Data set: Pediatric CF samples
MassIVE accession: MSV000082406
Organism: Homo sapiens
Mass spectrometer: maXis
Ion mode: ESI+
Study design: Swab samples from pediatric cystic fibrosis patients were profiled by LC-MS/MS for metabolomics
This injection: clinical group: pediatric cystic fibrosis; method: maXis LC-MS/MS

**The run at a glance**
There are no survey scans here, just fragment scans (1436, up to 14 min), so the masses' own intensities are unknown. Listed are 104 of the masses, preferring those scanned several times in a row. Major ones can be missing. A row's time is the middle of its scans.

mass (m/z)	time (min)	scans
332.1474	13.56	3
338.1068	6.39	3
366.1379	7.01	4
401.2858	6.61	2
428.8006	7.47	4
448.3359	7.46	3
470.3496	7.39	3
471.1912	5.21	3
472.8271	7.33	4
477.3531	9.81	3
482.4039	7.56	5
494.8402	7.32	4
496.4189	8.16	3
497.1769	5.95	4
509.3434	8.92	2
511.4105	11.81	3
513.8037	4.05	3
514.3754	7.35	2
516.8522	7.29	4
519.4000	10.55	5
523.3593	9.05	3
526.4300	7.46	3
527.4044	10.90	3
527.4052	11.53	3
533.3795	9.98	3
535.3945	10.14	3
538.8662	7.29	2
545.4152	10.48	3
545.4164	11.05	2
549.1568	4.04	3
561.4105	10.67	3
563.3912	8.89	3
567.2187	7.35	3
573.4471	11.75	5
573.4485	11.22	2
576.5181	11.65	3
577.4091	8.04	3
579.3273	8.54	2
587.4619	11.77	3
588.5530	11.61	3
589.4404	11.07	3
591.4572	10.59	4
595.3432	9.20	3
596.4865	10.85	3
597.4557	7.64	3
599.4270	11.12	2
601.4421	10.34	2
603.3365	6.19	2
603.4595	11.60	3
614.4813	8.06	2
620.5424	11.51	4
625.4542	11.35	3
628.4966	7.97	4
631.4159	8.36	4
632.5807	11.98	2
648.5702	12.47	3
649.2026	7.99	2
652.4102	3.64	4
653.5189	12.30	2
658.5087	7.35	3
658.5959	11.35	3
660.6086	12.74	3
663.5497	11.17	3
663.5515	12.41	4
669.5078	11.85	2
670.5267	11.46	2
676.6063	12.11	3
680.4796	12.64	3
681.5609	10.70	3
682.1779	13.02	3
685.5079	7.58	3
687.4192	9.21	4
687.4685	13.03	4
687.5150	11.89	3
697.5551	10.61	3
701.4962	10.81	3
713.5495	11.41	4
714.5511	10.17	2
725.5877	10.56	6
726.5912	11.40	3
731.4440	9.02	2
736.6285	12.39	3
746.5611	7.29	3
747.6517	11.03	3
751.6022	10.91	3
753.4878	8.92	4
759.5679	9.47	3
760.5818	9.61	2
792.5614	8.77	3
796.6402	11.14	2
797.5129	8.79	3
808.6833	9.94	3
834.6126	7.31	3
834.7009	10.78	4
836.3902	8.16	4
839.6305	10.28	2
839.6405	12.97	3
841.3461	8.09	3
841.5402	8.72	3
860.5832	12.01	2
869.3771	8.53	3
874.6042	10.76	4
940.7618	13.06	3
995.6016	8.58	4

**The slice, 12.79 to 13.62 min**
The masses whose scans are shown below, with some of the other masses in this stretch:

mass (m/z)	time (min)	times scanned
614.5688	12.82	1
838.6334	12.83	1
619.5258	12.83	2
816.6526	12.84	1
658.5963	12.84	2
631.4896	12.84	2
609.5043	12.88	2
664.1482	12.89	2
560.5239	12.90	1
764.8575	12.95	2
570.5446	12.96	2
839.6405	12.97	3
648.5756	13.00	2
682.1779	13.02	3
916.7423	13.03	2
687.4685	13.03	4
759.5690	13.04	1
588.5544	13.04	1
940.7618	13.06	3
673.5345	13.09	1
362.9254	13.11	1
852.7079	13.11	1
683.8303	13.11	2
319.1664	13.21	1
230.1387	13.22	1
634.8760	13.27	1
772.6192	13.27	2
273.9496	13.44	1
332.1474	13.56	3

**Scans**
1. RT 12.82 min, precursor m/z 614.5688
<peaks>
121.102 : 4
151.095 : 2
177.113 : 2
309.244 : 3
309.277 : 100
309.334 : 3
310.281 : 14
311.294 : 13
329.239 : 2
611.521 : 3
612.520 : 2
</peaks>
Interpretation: Likely formula C37H72O5 ([M+NH4]+, ion C37H76NO5+). (p = 0.79).
Annotated peaks:
- 309.277 = C20H37O2+
- 311.294 = C20H39O2+

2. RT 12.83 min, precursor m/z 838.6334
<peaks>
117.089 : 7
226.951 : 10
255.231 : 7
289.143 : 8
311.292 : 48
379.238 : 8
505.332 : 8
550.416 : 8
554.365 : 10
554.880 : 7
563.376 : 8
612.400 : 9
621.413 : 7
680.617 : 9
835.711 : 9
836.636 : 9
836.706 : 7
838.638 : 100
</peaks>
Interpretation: Tentatively the lipid HexCer 40:1;O4 (C46H89NO10, [M+Na]+). Another ion of the same compound would help confirm this. (p = 0.69).
Annotated peaks:
- 255.231 = C16H31O2+
- 289.143 = C17H21O4+
- 311.292 = C20H39O2+
- 505.332 = C24H50NaO9+
- 554.365 = C28H53NNaO8+
- 838.638 = C46H89NNaO10+ (precursor)

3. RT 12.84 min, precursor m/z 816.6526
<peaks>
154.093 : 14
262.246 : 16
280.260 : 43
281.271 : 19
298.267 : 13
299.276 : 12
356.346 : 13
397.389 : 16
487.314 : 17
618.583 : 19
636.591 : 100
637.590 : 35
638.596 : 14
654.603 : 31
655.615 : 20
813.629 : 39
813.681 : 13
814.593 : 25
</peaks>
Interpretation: Elutes with scan 2, and together they fit one molecule, C46H89NO10, as [M+Na]+ there and [M+H]+ here. That would make the ion C46H90NO10+.

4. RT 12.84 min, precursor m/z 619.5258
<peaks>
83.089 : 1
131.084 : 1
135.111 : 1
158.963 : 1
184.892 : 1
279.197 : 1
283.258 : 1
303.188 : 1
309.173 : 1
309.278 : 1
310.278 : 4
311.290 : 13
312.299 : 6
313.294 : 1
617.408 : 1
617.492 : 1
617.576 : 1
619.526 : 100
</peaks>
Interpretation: Comes out with scan 1, and together they fit one molecule, C37H72O5, as [M+NH4]+ there and [M+Na]+ here. Going by this scan only: Ion formula probably C39H71O5+. A better scan would help confirm this.

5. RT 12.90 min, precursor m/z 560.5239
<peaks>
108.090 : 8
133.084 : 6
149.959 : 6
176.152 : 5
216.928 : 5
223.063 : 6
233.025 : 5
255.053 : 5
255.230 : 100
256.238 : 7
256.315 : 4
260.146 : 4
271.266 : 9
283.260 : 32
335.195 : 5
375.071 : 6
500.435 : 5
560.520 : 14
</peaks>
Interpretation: The ion is C33H70NO5+. A better scan would help confirm this.

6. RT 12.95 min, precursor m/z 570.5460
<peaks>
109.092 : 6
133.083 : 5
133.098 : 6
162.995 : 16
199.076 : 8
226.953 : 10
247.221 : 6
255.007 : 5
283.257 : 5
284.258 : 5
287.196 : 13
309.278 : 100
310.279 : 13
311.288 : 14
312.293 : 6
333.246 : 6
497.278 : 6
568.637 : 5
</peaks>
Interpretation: Ion formula probably C35H72NO4+. A better scan would help confirm this. (p = 0.73).
Annotated peaks:
- 284.258 = C17H34NO2+
- 309.278 = C20H37O2+

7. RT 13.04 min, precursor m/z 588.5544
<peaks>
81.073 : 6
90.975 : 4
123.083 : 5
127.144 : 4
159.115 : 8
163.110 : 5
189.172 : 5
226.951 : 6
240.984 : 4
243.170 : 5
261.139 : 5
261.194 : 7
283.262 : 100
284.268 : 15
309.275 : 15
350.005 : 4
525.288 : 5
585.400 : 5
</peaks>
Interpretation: Likely formula C35H70O5 ([M+NH4]+, ion C35H74NO5+). A better scan would help confirm this. (p = 0.83).
Candidates for C35H70O5 [M+NH4]+, with the chance of each:
- 0.42 2-[2-(2-tridecoxyethoxy)ethoxy]ethyl hexadecanoate, CCCCCCCCCCCCCCCC(=O)OCCOCCOCCOCCCCCCCCCCCCC
- 0.58 other
Annotated peaks:
- 283.262 = C18H35O2+

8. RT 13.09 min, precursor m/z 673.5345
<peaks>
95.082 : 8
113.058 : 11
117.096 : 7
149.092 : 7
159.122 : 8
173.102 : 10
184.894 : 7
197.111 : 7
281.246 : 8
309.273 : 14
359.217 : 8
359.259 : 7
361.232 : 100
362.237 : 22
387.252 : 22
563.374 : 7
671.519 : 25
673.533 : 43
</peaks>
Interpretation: By mass alone: 173.102 C6H13N4O2+, 149.092 C5H13N2O3+. No formula scored well. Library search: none.

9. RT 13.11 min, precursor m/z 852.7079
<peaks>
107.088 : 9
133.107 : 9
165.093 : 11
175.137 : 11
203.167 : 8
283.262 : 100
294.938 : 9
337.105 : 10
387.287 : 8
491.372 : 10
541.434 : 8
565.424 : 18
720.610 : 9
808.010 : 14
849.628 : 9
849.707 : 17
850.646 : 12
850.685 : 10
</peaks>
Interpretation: Ion formula probably C54H94NO6+.
Annotated peaks:
- 283.262 = C18H35O2+
- 387.287 = C25H39O3+
- 491.372 = C30H51O5+
- 565.424 = C37H57O4+
- 720.610 = C44H82NO6+

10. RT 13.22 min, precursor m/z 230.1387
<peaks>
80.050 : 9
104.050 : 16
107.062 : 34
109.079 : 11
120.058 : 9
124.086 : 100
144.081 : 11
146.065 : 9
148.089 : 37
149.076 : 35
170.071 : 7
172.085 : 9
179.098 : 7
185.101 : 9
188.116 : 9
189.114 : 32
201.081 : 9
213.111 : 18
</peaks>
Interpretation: The ion is C12H16N5+. (p = 0.98). Class: Diazines. A better scan would help confirm this.
Annotated peaks:
- 104.050 = C7H6N+
- 124.086 = C6H10N3+
- 170.071 = C10H8N3+ (loss of C2H8N2)
- 189.114 = C10H13N4+ (loss of C2H3N)

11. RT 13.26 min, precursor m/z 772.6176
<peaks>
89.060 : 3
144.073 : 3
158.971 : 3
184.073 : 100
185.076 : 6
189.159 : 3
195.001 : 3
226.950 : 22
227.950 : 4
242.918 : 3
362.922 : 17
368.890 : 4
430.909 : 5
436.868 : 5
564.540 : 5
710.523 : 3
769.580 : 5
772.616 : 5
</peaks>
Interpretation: [M+H]+ of PC O-36:2, C44H86NO7P (rule-based lipid annotation).
Annotated peaks:
- 184.073 = C5H15NO4P+
- 772.616 = C44H87NO7P+ (precursor)

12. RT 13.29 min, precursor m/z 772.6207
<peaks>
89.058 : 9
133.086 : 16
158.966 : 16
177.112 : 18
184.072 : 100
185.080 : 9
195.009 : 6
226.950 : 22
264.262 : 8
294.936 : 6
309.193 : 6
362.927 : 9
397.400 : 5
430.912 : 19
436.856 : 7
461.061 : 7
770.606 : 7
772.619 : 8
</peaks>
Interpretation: [M+H]+ of PC O-36:2, C44H86NO7P (rule-based lipid annotation). Only the total of carbons and double bonds is known.
Annotated peaks:
- 185.080 = C9H13O4+
- 772.619 = C44H87NO7P+ (precursor)

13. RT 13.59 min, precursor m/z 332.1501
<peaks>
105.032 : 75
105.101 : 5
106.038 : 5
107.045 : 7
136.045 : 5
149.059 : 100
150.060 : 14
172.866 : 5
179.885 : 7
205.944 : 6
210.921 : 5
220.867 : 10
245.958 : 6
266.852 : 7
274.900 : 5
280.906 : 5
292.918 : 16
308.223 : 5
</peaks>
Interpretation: Ion formula probably C18H22NO5+. A better scan would help confirm this.

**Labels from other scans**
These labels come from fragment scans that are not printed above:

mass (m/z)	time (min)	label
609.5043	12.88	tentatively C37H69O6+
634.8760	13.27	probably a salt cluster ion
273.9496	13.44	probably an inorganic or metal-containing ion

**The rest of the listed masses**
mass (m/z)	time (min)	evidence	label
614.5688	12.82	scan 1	probably C37H72O5 [M+NH4]+
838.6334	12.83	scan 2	tentatively HexCer 40:1;O4, C46H89NO10 [M+Na]+
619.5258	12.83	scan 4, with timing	tentatively C39H71O5+, though it may just be [M+Na]+ of the molecule that gives 614.5688 (C37H72O5)
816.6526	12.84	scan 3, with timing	probably [M+H]+ of the molecule that gives 838.6334 (tentatively HexCer 40:1;O4)
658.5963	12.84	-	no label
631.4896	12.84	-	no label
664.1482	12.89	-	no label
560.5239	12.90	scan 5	probably C33H70NO5+
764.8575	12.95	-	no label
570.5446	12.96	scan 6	tentatively C35H72NO4+
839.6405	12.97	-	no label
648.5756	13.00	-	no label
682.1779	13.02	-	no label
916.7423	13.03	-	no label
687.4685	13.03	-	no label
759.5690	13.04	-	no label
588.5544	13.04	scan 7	probably C35H70O5 [M+NH4]+
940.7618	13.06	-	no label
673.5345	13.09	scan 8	no label
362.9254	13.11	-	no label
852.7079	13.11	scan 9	tentatively C54H94NO6+
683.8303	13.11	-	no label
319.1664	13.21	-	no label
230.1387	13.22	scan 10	probably C12H16N5+
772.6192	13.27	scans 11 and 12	PC O-36:2, C44H86NO7P [M+H]+
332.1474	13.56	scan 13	tentatively C18H22NO5+

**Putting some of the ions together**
- At 12.83 min, 2 masses probably come from one molecule, tentatively HexCer 40:1;O4 (C46H89NO10): 838.6334 [M+Na]+ and 816.6526 [M+H]+.